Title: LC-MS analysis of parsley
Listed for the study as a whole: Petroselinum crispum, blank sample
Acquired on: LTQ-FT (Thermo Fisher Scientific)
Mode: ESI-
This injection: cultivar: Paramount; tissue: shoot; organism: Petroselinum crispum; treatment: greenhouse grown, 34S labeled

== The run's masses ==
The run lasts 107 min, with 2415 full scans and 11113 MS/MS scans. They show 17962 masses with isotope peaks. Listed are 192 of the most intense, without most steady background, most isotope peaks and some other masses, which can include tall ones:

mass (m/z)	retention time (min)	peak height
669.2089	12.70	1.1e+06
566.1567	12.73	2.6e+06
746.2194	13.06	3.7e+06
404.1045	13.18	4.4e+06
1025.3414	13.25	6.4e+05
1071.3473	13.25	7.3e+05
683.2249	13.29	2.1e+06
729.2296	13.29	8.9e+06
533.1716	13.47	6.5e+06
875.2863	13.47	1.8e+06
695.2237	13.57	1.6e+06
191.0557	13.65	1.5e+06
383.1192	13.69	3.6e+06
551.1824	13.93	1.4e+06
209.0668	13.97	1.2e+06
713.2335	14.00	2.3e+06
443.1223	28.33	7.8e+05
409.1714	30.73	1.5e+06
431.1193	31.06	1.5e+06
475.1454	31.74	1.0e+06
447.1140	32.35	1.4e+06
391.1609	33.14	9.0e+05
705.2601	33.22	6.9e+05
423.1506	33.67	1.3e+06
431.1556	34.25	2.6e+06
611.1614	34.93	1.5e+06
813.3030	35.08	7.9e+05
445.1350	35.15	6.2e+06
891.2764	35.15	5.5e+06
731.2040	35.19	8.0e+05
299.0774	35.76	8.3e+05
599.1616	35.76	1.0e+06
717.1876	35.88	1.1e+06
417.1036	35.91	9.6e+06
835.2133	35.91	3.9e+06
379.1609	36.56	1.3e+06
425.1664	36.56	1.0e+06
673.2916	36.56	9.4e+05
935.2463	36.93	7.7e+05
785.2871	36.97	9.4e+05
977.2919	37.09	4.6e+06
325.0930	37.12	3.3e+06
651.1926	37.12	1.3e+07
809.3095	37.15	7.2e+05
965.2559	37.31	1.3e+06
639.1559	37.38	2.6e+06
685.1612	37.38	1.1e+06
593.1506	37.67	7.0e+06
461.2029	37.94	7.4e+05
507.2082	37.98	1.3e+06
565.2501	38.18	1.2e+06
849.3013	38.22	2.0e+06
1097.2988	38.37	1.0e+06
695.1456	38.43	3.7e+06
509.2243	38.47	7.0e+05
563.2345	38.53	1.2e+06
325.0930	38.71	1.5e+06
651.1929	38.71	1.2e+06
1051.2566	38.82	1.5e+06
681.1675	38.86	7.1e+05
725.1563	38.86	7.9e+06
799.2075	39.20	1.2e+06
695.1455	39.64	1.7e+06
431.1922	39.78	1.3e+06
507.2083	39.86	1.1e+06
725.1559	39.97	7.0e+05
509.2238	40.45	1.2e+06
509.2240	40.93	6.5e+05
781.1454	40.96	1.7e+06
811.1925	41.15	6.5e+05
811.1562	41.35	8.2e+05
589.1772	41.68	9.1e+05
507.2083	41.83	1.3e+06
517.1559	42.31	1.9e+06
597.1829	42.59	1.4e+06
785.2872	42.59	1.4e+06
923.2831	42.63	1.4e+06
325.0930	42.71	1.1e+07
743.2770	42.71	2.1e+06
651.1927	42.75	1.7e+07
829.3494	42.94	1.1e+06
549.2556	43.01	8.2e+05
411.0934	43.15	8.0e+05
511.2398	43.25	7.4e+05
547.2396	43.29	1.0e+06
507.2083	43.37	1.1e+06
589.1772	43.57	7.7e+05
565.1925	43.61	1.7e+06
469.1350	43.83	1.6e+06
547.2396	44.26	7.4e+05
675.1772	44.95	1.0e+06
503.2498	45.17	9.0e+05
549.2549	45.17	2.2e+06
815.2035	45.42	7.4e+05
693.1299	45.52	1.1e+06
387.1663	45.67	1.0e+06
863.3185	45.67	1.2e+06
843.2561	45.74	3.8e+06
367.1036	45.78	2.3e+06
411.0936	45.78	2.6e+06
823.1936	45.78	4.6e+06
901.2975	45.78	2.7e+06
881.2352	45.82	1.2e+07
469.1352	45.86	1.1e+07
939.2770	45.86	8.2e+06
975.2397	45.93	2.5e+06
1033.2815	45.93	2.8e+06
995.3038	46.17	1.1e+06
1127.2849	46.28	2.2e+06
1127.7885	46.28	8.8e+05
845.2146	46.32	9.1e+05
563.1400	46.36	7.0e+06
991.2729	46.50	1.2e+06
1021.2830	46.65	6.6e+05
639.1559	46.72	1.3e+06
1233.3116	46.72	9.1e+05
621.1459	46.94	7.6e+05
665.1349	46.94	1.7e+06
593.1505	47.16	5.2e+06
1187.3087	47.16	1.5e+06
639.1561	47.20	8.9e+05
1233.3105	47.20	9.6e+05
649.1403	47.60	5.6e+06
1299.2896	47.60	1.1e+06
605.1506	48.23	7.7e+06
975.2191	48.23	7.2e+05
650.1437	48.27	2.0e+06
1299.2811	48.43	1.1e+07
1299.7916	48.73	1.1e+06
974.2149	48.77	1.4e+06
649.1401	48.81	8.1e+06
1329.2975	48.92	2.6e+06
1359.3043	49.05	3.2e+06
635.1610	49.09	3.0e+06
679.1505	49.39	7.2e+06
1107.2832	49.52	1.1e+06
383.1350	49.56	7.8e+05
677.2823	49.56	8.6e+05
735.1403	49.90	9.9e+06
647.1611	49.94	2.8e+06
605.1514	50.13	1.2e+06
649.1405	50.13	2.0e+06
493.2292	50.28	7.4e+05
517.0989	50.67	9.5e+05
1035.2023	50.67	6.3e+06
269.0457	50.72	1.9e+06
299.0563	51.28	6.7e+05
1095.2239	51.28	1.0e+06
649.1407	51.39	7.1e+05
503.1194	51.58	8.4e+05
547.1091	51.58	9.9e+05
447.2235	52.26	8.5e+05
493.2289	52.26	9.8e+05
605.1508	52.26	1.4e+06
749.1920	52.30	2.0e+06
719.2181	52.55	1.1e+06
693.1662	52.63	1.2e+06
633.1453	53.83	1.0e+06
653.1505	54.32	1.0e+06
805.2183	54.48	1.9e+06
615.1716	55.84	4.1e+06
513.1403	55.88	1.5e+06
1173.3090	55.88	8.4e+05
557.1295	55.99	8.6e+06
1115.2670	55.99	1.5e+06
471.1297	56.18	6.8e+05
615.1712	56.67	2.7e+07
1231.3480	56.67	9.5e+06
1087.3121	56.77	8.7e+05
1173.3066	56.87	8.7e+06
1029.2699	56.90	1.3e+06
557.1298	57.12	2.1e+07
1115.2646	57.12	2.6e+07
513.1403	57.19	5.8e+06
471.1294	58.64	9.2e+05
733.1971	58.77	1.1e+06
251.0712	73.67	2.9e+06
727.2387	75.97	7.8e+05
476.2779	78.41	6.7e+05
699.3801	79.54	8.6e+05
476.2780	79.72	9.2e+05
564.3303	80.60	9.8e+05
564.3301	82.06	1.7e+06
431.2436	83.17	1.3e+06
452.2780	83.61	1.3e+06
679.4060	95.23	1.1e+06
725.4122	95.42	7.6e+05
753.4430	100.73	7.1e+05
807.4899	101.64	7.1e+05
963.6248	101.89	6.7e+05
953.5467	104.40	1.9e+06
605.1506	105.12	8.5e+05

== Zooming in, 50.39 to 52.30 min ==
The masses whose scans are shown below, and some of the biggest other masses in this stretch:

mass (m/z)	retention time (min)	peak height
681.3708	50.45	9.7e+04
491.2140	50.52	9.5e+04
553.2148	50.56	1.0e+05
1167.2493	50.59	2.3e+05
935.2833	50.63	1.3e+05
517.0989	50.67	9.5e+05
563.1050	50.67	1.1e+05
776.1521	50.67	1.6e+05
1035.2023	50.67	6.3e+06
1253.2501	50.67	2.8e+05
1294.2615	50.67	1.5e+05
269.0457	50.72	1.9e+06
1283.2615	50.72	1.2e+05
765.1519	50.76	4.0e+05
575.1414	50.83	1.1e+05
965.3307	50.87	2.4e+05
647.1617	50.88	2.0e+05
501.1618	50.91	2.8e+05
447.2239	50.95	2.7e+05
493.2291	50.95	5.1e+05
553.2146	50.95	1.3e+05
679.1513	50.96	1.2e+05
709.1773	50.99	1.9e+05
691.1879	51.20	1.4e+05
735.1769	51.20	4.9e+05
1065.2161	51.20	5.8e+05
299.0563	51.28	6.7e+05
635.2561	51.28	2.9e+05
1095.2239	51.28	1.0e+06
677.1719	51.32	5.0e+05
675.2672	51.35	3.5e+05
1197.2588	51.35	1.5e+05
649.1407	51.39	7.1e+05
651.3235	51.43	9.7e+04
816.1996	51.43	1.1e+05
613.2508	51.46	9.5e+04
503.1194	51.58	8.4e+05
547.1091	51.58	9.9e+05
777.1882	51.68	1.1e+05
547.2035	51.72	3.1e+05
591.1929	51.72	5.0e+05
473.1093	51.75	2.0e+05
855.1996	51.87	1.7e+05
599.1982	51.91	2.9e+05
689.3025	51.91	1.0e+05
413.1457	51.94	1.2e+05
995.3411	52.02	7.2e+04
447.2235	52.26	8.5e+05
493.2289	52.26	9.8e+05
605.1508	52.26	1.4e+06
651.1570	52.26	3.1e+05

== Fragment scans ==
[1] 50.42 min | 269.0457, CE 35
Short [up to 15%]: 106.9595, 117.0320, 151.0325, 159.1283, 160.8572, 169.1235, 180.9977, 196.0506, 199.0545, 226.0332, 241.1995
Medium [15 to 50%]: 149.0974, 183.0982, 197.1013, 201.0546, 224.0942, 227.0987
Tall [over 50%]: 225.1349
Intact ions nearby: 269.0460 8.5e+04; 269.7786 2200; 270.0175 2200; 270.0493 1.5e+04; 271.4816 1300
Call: Formula: undetermined. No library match.

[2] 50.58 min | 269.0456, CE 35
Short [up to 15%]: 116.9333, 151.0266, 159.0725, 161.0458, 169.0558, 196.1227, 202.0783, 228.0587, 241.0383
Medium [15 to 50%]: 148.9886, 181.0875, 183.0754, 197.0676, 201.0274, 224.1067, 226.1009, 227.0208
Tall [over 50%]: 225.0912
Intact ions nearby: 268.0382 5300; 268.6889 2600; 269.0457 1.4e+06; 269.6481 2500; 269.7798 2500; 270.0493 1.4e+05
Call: Ion formula probably C15H9O5-. This scan alone may not settle the call.

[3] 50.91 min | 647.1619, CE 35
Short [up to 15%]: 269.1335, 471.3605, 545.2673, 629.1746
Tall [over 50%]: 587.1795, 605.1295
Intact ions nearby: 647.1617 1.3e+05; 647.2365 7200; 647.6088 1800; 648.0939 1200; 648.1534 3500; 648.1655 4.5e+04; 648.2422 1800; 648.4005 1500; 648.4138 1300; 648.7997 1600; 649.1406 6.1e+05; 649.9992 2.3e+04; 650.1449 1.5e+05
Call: Ion formula probably C30H31O16-. This scan alone may not settle the call. Much of the strong signal is not assigned to this ion.

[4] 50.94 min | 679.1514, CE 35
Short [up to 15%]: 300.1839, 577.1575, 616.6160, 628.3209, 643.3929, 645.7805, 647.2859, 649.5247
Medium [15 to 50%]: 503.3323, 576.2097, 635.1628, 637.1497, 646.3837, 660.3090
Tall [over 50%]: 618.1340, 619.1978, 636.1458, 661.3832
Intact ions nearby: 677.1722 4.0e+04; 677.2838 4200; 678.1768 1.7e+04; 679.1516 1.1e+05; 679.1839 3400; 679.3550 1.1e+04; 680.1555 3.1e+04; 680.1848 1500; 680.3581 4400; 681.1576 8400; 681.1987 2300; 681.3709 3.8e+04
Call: Ion formula probably C30H31O18-. This scan alone may not settle the call. Much of the strong signal is not assigned to this ion.

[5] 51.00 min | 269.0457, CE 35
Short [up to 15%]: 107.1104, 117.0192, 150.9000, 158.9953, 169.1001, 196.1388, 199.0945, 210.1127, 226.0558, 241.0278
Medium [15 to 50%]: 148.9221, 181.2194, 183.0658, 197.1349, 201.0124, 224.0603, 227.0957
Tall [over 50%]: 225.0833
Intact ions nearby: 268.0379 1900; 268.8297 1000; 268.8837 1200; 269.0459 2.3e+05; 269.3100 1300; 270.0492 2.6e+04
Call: Ion formula probably C15H9O5-. This scan alone may not settle the call.

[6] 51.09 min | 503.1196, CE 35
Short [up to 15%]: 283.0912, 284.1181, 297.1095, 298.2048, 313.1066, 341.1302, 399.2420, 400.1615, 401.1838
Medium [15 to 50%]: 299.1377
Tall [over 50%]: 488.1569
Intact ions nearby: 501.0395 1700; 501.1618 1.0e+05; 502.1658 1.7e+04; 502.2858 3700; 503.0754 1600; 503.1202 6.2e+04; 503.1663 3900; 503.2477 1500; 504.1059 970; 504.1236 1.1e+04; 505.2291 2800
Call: Ion formula probably C24H23O12-. This scan alone may not settle the call. Much of the strong signal is not assigned to this ion.

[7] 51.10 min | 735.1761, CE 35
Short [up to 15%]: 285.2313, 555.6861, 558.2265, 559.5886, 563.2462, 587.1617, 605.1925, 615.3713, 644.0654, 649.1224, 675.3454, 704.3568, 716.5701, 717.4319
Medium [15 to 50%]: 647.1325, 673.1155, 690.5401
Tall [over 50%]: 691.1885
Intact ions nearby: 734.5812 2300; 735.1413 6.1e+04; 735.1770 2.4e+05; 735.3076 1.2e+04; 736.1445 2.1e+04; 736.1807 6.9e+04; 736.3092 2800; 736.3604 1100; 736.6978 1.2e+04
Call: Precursor loses CO2 to 691.1885. Tentative formulas, best first: C25H41N2O19P2-, score 0.12. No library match.

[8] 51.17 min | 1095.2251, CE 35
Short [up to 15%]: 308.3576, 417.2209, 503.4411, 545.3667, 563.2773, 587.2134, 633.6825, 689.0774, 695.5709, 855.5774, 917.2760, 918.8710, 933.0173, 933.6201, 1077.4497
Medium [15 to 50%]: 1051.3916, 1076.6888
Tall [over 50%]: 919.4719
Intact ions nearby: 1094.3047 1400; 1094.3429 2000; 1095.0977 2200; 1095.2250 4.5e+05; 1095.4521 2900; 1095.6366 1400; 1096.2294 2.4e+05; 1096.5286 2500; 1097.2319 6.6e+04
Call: Ion formula probably C50H47O28-. Much of the strong signal is not assigned to this ion.

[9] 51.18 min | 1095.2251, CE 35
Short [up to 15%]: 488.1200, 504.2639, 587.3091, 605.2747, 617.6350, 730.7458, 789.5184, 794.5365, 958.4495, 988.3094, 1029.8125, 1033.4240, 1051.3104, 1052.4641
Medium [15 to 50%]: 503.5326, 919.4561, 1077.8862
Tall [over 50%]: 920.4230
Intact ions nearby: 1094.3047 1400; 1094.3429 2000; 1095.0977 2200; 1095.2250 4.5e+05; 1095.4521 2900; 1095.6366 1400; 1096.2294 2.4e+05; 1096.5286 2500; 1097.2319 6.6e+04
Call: Ion formula probably C50H47O28-. Much of the strong signal is not assigned to this ion.

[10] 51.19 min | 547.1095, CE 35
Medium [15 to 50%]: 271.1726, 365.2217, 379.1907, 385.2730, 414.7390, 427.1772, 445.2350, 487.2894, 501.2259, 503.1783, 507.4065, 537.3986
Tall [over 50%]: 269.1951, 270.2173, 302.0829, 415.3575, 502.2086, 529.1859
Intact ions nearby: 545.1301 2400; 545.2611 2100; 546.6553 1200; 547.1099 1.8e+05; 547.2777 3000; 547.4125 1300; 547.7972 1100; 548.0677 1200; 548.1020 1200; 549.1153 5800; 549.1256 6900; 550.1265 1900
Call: Ion formula probably C25H23O14-. This scan alone may not settle the call. Much of the strong signal is not assigned to this ion.

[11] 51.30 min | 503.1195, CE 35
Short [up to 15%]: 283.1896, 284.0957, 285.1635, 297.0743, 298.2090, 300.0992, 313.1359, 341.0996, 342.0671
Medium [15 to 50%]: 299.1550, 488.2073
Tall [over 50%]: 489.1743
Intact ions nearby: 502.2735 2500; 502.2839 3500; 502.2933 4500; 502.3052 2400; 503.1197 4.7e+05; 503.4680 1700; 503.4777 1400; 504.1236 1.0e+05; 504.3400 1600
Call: Ion formula probably C24H23O12-. This scan alone may not settle the call. Much of the strong signal is not assigned to this ion.

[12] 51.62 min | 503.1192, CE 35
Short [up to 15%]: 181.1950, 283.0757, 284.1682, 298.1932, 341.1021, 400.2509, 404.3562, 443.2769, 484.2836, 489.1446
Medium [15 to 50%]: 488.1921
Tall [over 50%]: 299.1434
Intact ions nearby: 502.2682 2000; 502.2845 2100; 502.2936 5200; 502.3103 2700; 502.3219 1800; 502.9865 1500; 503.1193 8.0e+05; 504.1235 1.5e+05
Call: Ion formula probably C24H23O12-. This scan alone may not settle the call. Confidence 0.85.
Fragment ions: 341.1021 C19H17O6-

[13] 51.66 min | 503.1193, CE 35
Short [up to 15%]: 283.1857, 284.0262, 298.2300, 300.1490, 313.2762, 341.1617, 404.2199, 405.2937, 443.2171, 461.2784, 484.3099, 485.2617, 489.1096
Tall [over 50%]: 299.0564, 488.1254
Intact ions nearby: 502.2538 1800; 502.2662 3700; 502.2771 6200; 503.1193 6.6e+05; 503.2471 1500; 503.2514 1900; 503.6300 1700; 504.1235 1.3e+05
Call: Ion formula probably C24H23O12-. This scan alone may not settle the call. Confidence 0.85.
Fragment ions: 299.0564 C16H11O6-

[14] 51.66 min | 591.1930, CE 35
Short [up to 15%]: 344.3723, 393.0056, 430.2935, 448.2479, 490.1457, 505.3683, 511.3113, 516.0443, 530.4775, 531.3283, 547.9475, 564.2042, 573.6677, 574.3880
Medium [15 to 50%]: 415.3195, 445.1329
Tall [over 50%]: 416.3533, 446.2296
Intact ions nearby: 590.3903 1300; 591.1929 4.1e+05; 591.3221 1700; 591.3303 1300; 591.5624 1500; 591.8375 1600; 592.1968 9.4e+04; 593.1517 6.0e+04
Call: Ion formula probably C25H35O16-. Much of the strong signal is not assigned to this ion.

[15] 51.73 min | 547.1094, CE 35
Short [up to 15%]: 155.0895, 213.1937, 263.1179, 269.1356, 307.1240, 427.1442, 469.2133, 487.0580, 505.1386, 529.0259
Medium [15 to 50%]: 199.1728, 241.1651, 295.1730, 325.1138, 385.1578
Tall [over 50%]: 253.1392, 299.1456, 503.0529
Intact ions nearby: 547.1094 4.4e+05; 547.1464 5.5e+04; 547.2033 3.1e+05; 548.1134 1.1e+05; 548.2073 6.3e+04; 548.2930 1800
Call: Ion formula probably C25H23O14-. This scan alone may not settle the call. Much of the strong signal is not assigned to this ion.

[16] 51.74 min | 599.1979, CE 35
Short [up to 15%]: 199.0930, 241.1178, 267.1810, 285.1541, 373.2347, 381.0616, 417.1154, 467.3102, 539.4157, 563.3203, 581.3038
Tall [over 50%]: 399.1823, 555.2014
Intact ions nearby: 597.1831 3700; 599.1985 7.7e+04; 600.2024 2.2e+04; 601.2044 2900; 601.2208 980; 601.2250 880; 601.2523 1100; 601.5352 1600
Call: Ion formula probably C27H35O15-. This scan alone may not settle the call.

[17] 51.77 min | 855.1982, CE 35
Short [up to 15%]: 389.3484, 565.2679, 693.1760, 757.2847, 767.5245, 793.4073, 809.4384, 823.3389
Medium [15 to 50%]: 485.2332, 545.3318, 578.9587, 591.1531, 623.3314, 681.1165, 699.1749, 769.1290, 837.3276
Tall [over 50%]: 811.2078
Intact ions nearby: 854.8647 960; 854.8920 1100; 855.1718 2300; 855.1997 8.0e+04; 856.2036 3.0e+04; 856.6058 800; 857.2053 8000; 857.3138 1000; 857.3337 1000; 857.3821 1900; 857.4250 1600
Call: Ion formula probably C40H39O21-.

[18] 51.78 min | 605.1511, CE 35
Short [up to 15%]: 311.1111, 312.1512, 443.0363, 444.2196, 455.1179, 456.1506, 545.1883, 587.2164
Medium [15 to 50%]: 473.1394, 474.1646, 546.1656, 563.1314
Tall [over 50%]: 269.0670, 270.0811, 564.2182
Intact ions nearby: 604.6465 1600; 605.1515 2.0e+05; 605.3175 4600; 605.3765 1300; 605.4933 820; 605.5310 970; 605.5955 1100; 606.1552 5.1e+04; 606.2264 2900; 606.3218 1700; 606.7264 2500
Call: Ion formula probably C28H29O15-. This scan alone may not settle the call. Much of the strong signal is not assigned to this ion.

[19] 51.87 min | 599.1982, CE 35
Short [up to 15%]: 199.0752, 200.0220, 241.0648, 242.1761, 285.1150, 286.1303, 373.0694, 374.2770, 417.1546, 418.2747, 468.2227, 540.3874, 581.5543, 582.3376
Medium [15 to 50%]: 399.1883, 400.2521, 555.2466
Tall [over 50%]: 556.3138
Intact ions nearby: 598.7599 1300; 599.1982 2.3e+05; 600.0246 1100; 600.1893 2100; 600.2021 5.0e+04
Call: Ion formula probably C27H35O15-. This scan alone may not settle the call. Much of the strong signal is not assigned to this ion.

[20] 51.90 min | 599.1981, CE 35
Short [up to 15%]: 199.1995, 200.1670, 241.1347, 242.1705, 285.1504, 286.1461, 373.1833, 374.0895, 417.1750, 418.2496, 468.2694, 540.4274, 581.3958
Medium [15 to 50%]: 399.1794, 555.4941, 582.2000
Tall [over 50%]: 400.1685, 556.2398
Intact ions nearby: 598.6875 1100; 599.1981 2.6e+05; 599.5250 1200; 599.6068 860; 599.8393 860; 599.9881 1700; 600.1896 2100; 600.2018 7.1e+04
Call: Ion formula probably C27H35O15-. This scan alone may not settle the call. Much of the strong signal is not assigned to this ion.

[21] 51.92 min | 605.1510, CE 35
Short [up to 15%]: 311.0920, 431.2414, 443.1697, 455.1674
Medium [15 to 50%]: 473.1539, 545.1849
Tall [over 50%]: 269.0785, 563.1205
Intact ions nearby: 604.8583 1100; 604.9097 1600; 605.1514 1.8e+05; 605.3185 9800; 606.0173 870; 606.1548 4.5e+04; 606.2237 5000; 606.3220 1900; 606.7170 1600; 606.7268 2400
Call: Ion formula probably C28H29O15-. This scan alone may not settle the call. Much of the strong signal is not assigned to this ion.

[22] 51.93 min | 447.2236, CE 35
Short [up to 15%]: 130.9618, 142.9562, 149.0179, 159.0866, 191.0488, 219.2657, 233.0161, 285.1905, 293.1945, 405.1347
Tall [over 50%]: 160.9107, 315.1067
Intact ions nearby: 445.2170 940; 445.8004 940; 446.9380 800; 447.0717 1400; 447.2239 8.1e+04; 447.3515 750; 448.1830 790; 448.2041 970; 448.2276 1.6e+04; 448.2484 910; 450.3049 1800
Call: Ion formula probably C21H35O10-. This ion alone may not settle the call.

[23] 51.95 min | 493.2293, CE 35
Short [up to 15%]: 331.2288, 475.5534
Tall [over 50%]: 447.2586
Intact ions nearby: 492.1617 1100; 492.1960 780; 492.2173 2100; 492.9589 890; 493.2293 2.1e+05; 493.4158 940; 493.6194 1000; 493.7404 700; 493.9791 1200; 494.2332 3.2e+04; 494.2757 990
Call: Ion formula probably C22H37O12-. This scan alone may not settle the call. Much of the strong signal is not assigned to this ion.

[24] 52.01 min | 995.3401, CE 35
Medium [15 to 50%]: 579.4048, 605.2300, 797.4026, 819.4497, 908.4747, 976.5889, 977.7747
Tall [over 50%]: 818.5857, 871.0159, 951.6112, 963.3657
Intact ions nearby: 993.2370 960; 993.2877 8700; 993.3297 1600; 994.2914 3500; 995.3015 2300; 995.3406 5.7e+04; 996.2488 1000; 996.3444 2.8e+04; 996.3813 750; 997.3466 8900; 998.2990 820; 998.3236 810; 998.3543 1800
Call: Ion formula probably C46H59O24-. Much of the strong signal is not assigned to this ion.

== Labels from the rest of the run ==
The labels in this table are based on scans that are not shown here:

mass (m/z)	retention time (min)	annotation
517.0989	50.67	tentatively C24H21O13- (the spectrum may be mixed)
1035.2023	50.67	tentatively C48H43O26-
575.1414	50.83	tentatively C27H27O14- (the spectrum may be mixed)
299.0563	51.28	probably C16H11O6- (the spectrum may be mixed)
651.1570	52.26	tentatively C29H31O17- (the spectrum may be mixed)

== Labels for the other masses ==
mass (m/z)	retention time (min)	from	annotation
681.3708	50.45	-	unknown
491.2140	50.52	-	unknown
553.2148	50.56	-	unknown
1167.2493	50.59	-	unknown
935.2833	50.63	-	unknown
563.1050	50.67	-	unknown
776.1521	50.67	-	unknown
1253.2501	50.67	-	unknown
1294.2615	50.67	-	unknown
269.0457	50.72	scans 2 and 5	tentatively C15H9O5-
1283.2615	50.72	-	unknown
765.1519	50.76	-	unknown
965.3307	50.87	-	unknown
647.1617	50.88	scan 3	tentatively C30H31O16- (the spectrum may be mixed)
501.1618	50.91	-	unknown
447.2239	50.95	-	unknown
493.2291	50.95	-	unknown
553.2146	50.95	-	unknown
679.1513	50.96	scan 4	tentatively C30H31O18- (the spectrum may be mixed)
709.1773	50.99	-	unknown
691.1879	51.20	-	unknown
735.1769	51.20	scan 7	unknown
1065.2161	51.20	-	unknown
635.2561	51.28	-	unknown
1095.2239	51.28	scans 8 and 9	tentatively C50H47O28- (the spectrum may be mixed)
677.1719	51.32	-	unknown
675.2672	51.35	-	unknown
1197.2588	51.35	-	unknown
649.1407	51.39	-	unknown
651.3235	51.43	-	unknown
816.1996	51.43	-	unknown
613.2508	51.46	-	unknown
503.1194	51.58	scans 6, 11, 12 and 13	tentatively C24H23O12- (the spectrum may be mixed)
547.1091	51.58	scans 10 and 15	tentatively C25H23O14- (the spectrum may be mixed)
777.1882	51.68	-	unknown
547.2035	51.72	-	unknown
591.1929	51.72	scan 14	tentatively C25H35O16- (the spectrum may be mixed)
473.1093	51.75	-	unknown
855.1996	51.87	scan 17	tentatively C40H39O21-
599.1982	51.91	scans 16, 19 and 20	tentatively C27H35O15-
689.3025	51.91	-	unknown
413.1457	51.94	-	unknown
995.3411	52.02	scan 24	tentatively C46H59O24- (the spectrum may be mixed)
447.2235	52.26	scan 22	tentatively C21H35O10-
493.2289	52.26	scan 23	tentatively C22H37O12- (the spectrum may be mixed)
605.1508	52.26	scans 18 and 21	tentatively C28H29O15- (the spectrum may be mixed)